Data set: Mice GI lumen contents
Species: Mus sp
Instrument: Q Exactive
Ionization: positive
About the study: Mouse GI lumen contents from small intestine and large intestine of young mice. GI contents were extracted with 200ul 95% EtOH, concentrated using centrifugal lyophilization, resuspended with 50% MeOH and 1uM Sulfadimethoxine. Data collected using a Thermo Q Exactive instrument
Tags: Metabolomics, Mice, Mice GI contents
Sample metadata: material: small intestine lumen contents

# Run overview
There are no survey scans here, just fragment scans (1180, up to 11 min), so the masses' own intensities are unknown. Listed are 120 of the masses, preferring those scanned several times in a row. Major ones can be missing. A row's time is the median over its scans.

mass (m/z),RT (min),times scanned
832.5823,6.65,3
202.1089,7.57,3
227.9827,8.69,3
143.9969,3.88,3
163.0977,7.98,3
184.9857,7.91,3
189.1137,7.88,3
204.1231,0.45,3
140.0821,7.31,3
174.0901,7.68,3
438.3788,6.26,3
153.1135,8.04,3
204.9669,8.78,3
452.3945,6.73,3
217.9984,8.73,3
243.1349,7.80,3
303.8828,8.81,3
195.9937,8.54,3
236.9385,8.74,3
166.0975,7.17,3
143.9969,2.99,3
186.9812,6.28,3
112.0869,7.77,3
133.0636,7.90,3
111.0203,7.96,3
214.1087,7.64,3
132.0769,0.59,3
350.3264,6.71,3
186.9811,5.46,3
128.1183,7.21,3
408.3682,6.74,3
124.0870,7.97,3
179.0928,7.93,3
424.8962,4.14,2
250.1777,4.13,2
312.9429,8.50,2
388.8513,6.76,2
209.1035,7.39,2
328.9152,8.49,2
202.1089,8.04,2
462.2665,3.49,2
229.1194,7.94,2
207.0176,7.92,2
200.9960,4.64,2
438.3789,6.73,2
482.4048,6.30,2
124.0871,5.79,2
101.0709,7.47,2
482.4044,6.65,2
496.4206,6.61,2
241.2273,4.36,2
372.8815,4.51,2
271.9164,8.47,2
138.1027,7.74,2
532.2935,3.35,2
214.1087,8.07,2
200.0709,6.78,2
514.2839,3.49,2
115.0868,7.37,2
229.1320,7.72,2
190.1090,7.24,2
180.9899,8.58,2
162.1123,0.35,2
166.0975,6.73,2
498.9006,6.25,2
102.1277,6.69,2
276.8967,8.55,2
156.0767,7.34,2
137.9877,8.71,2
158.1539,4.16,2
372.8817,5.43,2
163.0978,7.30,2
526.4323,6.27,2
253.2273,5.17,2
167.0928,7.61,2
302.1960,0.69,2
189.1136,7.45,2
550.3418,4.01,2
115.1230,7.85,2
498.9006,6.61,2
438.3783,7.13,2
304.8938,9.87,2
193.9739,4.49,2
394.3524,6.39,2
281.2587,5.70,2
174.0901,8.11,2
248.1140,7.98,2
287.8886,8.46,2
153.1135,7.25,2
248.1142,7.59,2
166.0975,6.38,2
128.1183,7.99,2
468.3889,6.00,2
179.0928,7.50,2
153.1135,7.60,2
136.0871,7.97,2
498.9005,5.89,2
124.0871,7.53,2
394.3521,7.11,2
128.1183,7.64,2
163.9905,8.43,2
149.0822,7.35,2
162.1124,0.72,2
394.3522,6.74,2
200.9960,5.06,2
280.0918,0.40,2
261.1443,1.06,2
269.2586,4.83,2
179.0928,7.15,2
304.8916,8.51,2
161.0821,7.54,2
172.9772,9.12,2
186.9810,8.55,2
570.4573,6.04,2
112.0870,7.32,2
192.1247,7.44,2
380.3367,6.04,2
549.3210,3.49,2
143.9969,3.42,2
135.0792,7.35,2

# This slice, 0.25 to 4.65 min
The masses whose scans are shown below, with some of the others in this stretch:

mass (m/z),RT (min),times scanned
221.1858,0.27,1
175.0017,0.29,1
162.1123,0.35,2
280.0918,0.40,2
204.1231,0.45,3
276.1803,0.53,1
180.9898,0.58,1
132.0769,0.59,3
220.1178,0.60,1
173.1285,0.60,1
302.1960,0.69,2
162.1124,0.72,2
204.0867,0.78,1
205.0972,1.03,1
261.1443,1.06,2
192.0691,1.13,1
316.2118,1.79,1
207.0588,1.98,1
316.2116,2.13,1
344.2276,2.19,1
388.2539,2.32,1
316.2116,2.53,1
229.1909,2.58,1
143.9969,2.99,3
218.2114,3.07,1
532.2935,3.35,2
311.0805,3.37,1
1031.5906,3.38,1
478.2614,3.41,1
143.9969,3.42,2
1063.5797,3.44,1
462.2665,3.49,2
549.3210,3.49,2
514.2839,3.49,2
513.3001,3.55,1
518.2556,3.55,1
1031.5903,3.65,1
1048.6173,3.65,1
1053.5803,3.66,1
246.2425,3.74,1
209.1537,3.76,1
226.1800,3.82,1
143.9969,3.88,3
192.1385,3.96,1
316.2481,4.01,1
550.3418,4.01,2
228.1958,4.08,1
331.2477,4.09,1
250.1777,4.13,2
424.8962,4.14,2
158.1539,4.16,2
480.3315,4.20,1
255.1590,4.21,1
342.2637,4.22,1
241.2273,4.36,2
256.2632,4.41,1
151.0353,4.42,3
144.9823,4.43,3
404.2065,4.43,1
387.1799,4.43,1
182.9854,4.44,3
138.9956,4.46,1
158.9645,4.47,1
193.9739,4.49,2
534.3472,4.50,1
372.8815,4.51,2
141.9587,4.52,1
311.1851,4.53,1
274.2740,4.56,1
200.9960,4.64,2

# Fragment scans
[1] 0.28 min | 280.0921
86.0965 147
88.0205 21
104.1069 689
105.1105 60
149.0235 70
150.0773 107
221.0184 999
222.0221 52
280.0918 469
[M+Na]+ of C8H20NO6P: Glycero-3-phosphocholine, C[N+](C)(C)CCOP(=O)([O-])OCC(O)CO. Estimated probability 0.97.
Peak assignments: 280.0918: C8H20NNaO6P+ (precursor) | 221.0184: C5H11NaO6P+ (*CCOP(=O)([O-])OCC(O)CO) | 104.1069: C5H14NO+ choline | 86.0965: C5H12N+ loss of C3H8NaO6P
Possible structures for C8H20NO6P [M+Na]+ (probability): Glycero-3-phosphocholine, C[N+](C)(C)CCOP(=O)([O-])OCC(O)CO, p=97% | other, p=3%

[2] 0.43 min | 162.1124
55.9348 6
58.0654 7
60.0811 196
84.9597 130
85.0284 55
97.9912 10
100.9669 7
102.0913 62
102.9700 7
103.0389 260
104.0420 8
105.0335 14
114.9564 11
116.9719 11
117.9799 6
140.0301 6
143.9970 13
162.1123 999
Ion formula C7H16NO3+; adduct and structure open. Estimated probability 1.00. Class: Organonitrogen compounds.
Peak assignments: 162.1123: C7H16NO3+ (precursor) | 103.0389: C4H7O3+ loss of C3H9N | 102.0913: C5H12NO+ loss of C2H4O2 | 85.0284: C4H5O2+ | 60.0811: C3H10N+ loss of C4H6O3

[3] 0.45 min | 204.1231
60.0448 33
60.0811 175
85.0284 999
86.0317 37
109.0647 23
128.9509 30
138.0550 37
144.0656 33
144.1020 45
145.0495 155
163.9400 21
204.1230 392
[M]+, C9H18NO4, CC(=O)OC(CC(=O)O)C[N+](C)(C)C, Acetylcarnitine [level 2] Lipid shorthand: CAR 2:0.
Peak assignments: 204.1230: C9H18NO4+ (precursor) | 145.0495: C6H9O4+ (*CC(CC(=O)O)OC(C)=O) | 144.1020: C7H14NO2+ loss of C2H4O2 | 85.0284: C4H5O2+ acylcarnitine marker | 60.0811: C3H10N+ protonated trimethylamine

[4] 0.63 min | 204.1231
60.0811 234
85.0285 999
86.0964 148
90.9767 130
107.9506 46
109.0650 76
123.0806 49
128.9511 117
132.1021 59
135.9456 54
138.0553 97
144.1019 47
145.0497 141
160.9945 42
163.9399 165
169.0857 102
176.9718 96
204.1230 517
Ion formula C9H18NO4+; adduct and structure open. Estimated probability 1.00.
Peak assignments: 204.1230: C9H18NO4+ (precursor) | 169.0857: C9H13O3+ loss of H2O + NH3 | 145.0497: C6H9O4+ loss of C3H9N | 144.1019: C7H14NO2+ loss of C2H4O2 | 138.0553: C7H8NO2+ | 132.1021: C6H14NO2+ loss of C3H4O2 | 123.0806: C8H11O+ | 109.0650: C7H9O+ | 86.0964: C5H12N+ loss of C4H6O4 | 85.0285: C4H5O2+ loss of C5H13NO2 | 60.0811: C3H10N+ loss of C6H8O4
Possible structures for C9H18NO4 [M]+ (probability): Acetylcarnitine, CC(=O)OC(CC(=O)O)C[N+](C)(C)C, p=37% | other, p=63%

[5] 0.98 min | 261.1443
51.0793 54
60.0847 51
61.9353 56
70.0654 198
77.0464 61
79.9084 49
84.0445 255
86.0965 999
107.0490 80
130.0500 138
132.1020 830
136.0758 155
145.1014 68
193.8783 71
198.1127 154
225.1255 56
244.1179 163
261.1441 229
Likely formula C11H20N2O5 ([M+H]+, ion C11H21N2O5+). Estimated probability 0.98.
Peak assignments: 261.1441: C11H21N2O5+ (precursor) | 244.1179: C11H18NO5+ loss of NH3 | 198.1127: C10H16NO3+ loss of CH5NO2 | 136.0758: C8H10NO+ | 132.1020: C6H14NO2+ loss of C5H7NO3 | 130.0500: C5H8NO3+ loss of C6H13NO2 | 107.0490: C7H7O+ | 86.0965: C5H12N+ loss of C6H9NO5 | 84.0445: C4H6NO+ loss of C7H15NO4 | 70.0654: C4H8N+ loss of C7H13NO5
Possible structures for C11H20N2O5 [M+H]+ (probability): gamma-Glutamylleucine, CC(C)CC(NC(=O)CCC(N)C(=O)O)C(=O)O, p=21% | gamma-Glu-Ile, CCC(C)C(NC(=O)CCC(N)C(=O)O)C(=O)O, p=5% | other, p=74%

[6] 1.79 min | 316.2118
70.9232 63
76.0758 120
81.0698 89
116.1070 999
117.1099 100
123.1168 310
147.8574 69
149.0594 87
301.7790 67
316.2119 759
Likely formula C16H29NO5 ([M+H]+, ion C16H30NO5+). Estimated probability 0.97.
Peak assignments: 316.2119: C16H30NO5+ (precursor) | 149.0594: C9H9O2+ | 123.1168: C9H15+ loss of C7H15NO5 | 116.1070: C6H14NO+ | 81.0698: C6H9+ | 76.0758: C3H10NO+
Possible structures for C16H29NO5 [M+H]+ (probability): CCCON1C(C)(C)CC(OC(=O)CCC(=O)O)CC1(C)C, p=7% | COCCN1C(C)(C)CC(OC(=O)CCC(=O)O)CC1(C)C (in silico), p=6% | other, p=87%

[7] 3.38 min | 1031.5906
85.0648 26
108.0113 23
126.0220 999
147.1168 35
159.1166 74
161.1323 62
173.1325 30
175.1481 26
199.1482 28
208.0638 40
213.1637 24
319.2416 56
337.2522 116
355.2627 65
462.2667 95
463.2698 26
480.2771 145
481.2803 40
Ion formula C52H91N2O14S2+; adduct and structure open. Estimated probability 1.00.
Peak assignments: 462.2667: C26H40NO4S+ | 355.2627: C24H35O2+ | 161.1323: C12H17+ | 159.1166: C12H15+ | 126.0220: C2H8NO3S+

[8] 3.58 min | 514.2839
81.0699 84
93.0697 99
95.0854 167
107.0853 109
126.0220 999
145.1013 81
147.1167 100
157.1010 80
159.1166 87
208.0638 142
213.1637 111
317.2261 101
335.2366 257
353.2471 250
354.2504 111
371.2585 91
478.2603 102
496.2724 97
Level 3: related to the [M+H-H2O]+ ion of Taurocholic acid, CC(CCC(=O)NCCS(=O)(=O)O)C1CCC2C3C(O)CC4CC(O)CCC4(C)C3CC(O)C12C, with +O (+15.9949 Da). (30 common, 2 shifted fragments) That gives C26H44NO7S+. The scaffold is a hypothesis.
Peak assignments: 353.2471: C24H33O2+ | 335.2366: C24H31O+ | 213.1637: C16H21+ | 208.0638: C7H14NO4S+ | 159.1166: C12H15+ | 157.1010: C12H13+ | 147.1167: C11H15+ | 145.1013: C11H13+ | 126.0220: C2H8NO3S+ | 107.0853: C8H11+ | 95.0854: C7H11+ | 93.0697: C7H9+ | 81.0699: C6H9+

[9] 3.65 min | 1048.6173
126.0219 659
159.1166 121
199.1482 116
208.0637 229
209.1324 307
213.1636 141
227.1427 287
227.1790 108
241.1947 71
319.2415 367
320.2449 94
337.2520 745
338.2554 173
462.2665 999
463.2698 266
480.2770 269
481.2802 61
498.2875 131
Ion formula C52H94N3O14S2+; adduct and structure open. Another ion of the same compound would help confirm this. Estimated probability 0.98.
Peak assignments: 241.1947: C18H25+ | 227.1790: C17H23+ | 227.1427: C16H19O+ | 213.1636: C16H21+ | 208.0637: C7H14NO4S+ | 199.1482: C15H19+ | 159.1166: C12H15+ | 126.0219: C2H8NO3S+

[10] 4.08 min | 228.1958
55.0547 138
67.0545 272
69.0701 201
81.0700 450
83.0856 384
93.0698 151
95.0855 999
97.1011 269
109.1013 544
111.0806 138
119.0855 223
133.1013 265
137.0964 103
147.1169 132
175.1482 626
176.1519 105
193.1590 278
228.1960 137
Ion formula C13H26NO2+; adduct and structure open. Estimated probability 1.00.
Peak assignments: 228.1960: C13H26NO2+ (precursor) | 193.1590: C13H21O+ loss of H2O + NH3 | 175.1482: C13H19+ loss of 2 H2O + NH3 | 147.1169: C11H15+ | 133.1013: C10H13+ | 119.0855: C9H11+ | 111.0806: C7H11O+ loss of C6H15NO | 109.1013: C8H13+ loss of C5H13NO2 | 97.1011: C7H13+ loss of C6H13NO2 | 95.0855: C7H11+ loss of C6H15NO2 | 93.0698: C7H9+ | 83.0856: C6H11+ loss of C7H15NO2 | 81.0700: C6H9+ loss of C7H17NO2 | 69.0701: C5H9+ loss of C8H17NO2 | 67.0545: C5H7+ loss of C8H19NO2 | 55.0547: C4H7+ loss of C9H19NO2

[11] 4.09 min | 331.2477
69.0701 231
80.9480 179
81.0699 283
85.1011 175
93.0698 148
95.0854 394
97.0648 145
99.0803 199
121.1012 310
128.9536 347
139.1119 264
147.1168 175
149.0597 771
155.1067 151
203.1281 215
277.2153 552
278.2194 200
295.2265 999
Likely formula C18H34O5 ([M+H]+, ion C18H35O5+). Estimated probability 0.95.
Peak assignments: 295.2265: C18H31O3+ loss of 2 H2O | 277.2153: C18H29O2+ loss of 3 H2O | 203.1281: C10H19O4+ loss of C8H16O | 155.1067: C9H15O2+ loss of C9H20O3 | 149.0597: C9H9O2+ | 147.1168: C11H15+ | 139.1119: C9H15O+ loss of C9H20O4 | 121.1012: C9H13+ | 99.0803: C6H11O+ | 97.0648: C6H9O+ | 95.0854: C7H11+ | 93.0698: C7H9+ | 85.1011: C6H13+ | 81.0699: C6H9+ | 69.0701: C5H9+

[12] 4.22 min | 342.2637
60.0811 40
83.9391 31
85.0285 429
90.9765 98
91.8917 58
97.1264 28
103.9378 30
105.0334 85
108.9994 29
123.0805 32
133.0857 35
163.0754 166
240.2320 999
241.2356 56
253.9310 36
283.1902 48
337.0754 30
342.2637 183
CAR 12:1, C19H35NO4, [M+H]+; acylcarnitine by its class-specific fragments.
Peak assignments: 342.2637: C19H36NO4+ (precursor) | 283.1902: C16H27O4+ loss of C3H9N | 240.2320: C15H30NO+ loss of C4H6O3 | 163.0754: C10H11O2+ | 105.0334: C7H5O+ | 85.0285: C4H5O2+

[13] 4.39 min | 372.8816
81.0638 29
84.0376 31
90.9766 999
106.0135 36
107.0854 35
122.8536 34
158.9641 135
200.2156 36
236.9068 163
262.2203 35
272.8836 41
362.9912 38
Reads as inorganic or metal-containing ion. Estimated probability 0.80.

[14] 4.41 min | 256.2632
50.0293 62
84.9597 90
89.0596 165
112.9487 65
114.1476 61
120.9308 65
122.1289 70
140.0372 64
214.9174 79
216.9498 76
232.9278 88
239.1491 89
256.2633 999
Best ion formula, uncertain: C16H34NO+. Another ion of the same compound would help confirm this.

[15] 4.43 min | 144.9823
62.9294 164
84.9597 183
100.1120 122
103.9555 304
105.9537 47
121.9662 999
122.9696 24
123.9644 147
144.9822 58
Reads as inorganic or metal-containing ion. Estimated probability 0.80.

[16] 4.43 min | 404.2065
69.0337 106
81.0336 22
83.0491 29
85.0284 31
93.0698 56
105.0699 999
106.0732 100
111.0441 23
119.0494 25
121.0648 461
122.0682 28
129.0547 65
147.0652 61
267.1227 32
Likely formula C22H26O6 ([M+NH4]+, ion C22H30NO6+). Estimated probability 0.98.
Peak assignments: 147.0652: C6H11O4+ | 129.0547: C6H9O3+ | 121.0648: C8H9O+ | 105.0699: C8H9+ | 93.0698: C7H9+ | 69.0337: C4H5O+
Possible structures for C22H26O6 [M+NH4]+ (probability): Cc1ccc(C2OC3COC(c4ccc(C)cc4)OC3C(C(O)CO)O2)cc1, p=47% | Cc1ccc(C2OCC(C(O)C(O)C3COC(c4ccc(C)cc4)O3)O2)cc1, p=9% | Cc1ccccc1C1OC2COC(c3ccccc3C)OC2C(C(O)CO)O1, p=4% | Cc1ccc(C2OCC(C3OC(c4ccc(C)cc4)OC3C(O)CO)O2)cc1, p=3% | other, p=37%

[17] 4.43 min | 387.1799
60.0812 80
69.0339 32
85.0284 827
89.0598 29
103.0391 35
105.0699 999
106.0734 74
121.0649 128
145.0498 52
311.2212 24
Appears at about the same time as scan 16, and together they fit one molecule, C22H26O6, as [M+NH4]+ there and [M+H]+ here. So this ion is probably C22H27O6+.
Peak assignments: 145.0498: C6H9O4+ | 121.0649: C8H9O+ | 105.0699: C8H9+ | 85.0284: C4H5O2+

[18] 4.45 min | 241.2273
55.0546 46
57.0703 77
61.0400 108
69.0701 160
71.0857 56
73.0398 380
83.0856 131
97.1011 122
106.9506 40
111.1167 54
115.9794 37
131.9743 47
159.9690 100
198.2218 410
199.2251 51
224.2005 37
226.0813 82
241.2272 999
Likely formula C14H28N2O ([M+H]+, ion C14H29N2O+). Estimated probability 0.90.
Peak assignments: 241.2272: C14H29N2O+ (precursor) | 224.2005: C14H26NO+ loss of NH3 | 198.2218: C13H28N+ loss of HNCO | 111.1167: C8H15+ loss of C6H14N2O | 97.1011: C7H13+ loss of C7H16N2O | 83.0856: C6H11+ loss of C8H18N2O | 73.0398: C2H5N2O+ loss of C12H24 | 71.0857: C5H11+ loss of C9H18N2O | 69.0701: C5H9+ loss of C9H20N2O | 57.0703: C4H9+ loss of C10H20N2O | 55.0546: C4H7+ loss of C10H22N2O
Possible structures for C14H28N2O [M+H]+ (probability): 5,5-dipentyl-1,3-diazinan-2-one, CCCCCC1(CCCCC)CNC(=O)NC1, p=8% | 4-undecylimidazolidin-2-one, CCCCCCCCCCCC1CNC(=O)N1, p=8% | other, p=84%

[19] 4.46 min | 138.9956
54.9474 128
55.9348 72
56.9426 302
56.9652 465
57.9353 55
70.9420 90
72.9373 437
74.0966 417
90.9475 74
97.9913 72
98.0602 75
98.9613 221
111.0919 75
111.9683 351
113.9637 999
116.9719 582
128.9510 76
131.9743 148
Reads as inorganic or metal-containing ion. Estimated probability 0.80.

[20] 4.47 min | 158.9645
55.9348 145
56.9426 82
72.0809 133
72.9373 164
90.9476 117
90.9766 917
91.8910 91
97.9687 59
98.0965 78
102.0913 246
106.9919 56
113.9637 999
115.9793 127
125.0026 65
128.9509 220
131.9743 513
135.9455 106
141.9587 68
Reads as salt cluster ion. Estimated probability 0.80.

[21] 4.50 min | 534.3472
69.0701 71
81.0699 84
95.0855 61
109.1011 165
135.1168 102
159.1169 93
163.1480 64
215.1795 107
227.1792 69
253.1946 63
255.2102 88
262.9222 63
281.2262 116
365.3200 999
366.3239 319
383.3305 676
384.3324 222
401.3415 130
Best ion formula, uncertain: C27H52NO7S+. This scan alone may not settle the call.

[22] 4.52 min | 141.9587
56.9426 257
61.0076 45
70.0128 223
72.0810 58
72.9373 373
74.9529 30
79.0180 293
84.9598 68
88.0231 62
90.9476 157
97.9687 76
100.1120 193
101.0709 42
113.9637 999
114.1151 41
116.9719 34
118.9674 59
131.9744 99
Reads as inorganic or metal-containing ion. Estimated probability 0.80.

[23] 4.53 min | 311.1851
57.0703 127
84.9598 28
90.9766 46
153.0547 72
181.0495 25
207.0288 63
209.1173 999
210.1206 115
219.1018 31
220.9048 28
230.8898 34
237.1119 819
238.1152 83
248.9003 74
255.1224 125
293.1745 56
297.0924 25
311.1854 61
Likely formula C17H26O5 ([M+H]+, ion C17H27O5+). Estimated probability 0.81.
Peak assignments: 311.1854: C17H27O5+ (precursor) | 293.1745: C17H25O4+ loss of H2O | 255.1224: C13H19O5+ loss of C4H8 | 237.1119: C13H17O4+ loss of C4H10O | 209.1173: C12H17O3+ loss of C5H10O2 | 153.0547: C8H9O3+ loss of C9H18O2 | 57.0703: C4H9+

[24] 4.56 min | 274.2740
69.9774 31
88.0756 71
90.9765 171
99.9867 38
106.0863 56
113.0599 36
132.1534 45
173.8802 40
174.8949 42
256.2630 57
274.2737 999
Ion formula C16H36NO2+; adduct and structure open.

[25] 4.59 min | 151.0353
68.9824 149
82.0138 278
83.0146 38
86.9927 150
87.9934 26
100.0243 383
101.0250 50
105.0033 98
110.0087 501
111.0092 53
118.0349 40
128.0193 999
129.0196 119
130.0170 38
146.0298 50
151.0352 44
Likely magnesium adduct ion: MgC5H7N2O2+. Estimated probability 0.79.

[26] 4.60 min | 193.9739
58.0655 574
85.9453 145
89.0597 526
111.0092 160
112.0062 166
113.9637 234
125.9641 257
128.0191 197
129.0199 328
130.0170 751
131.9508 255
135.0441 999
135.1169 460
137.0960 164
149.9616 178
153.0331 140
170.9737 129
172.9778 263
No confident formula. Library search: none.

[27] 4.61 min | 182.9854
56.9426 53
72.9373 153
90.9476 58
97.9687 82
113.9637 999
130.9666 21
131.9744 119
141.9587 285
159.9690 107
Reads as inorganic or metal-containing ion. Estimated probability 0.80.

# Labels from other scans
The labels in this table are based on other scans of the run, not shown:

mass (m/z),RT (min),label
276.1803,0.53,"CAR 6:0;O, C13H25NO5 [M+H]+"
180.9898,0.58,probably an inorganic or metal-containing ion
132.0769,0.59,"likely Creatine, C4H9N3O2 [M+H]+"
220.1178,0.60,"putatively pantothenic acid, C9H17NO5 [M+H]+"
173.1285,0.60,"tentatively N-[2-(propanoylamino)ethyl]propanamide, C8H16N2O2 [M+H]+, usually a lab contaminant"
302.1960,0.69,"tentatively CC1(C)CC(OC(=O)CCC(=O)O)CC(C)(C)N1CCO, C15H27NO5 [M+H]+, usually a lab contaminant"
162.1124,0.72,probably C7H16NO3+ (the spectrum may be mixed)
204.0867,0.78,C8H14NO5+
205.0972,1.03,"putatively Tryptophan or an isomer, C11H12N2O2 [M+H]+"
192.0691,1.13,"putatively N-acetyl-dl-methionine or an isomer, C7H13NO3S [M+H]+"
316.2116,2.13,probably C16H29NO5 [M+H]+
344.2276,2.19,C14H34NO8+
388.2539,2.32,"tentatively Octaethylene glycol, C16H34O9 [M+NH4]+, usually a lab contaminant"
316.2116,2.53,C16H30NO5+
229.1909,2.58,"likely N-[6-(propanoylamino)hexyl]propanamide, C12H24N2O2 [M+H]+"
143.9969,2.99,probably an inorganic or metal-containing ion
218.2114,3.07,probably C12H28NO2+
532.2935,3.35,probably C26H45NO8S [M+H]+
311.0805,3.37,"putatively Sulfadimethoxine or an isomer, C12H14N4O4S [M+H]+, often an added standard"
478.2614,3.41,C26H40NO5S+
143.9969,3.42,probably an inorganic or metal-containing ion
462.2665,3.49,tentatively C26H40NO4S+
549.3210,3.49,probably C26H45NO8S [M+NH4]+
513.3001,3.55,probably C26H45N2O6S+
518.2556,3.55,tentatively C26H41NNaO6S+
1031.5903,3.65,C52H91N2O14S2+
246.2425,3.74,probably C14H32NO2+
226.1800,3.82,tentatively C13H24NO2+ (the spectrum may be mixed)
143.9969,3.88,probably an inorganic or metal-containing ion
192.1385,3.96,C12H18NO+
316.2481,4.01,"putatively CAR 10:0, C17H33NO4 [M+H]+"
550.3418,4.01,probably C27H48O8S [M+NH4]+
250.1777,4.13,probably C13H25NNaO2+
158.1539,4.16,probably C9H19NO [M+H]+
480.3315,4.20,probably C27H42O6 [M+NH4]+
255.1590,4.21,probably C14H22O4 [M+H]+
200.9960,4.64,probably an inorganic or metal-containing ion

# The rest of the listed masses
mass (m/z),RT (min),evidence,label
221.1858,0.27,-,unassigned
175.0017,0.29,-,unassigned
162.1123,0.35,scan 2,C7H16NO3+
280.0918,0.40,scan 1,"Glycero-3-phosphocholine, C8H20NO6P [M+Na]+"
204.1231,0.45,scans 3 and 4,"putatively Acetylcarnitine, C9H18NO4 [M]+"
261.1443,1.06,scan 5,probably C11H20N2O5 [M+H]+
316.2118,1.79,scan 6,probably C16H29NO5 [M+H]+
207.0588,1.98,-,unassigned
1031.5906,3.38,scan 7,C52H91N2O14S2+
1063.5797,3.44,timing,probably [2M+H]+ of the molecule that gives 549.3210 (C26H45NO8S)
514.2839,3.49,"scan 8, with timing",probably [M+H-H2O]+ of the molecule that gives 549.3210 (C26H45NO8S)
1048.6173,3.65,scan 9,probably C52H94N3O14S2+
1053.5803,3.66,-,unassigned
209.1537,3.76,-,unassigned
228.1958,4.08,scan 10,C13H26NO2+
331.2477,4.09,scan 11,probably C18H34O5 [M+H]+
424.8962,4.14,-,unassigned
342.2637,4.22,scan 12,"CAR 12:1, C19H35NO4 [M+H]+"
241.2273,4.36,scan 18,probably C14H28N2O [M+H]+
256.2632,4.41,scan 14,tentatively C16H34NO+
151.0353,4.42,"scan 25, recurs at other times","probably a magnesium adduct ion (perhaps background, or a peak's tail)"
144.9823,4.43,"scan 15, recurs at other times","probably an inorganic or metal-containing ion (perhaps background, or a peak's tail)"
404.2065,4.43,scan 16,probably C22H26O6 [M+NH4]+
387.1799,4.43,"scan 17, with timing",probably [M+H]+ of the molecule that gives 404.2065 (C22H26O6)
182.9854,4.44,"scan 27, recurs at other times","probably an inorganic or metal-containing ion (perhaps background, or a peak's tail)"
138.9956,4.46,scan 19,probably an inorganic or metal-containing ion
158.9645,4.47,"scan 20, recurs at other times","probably a salt cluster ion (perhaps background, or a peak's tail)"
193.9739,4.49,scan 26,unassigned
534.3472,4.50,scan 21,tentatively C27H52NO7S+
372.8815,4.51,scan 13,probably an inorganic or metal-containing ion
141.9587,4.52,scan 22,probably an inorganic or metal-containing ion
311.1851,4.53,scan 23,probably C17H26O5 [M+H]+
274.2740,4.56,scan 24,probably C16H36NO2+

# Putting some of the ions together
- At 3.49 min, 3 masses probably come from one molecule, C26H45NO8S: 549.3210 [M+NH4]+, 514.2839 [M+H-H2O]+ and 1063.5797 [2M+H]+.
- At 4.43 min, 2 masses probably come from one molecule, C22H26O6: 404.2065 [M+NH4]+ and 387.1799 [M+H]+.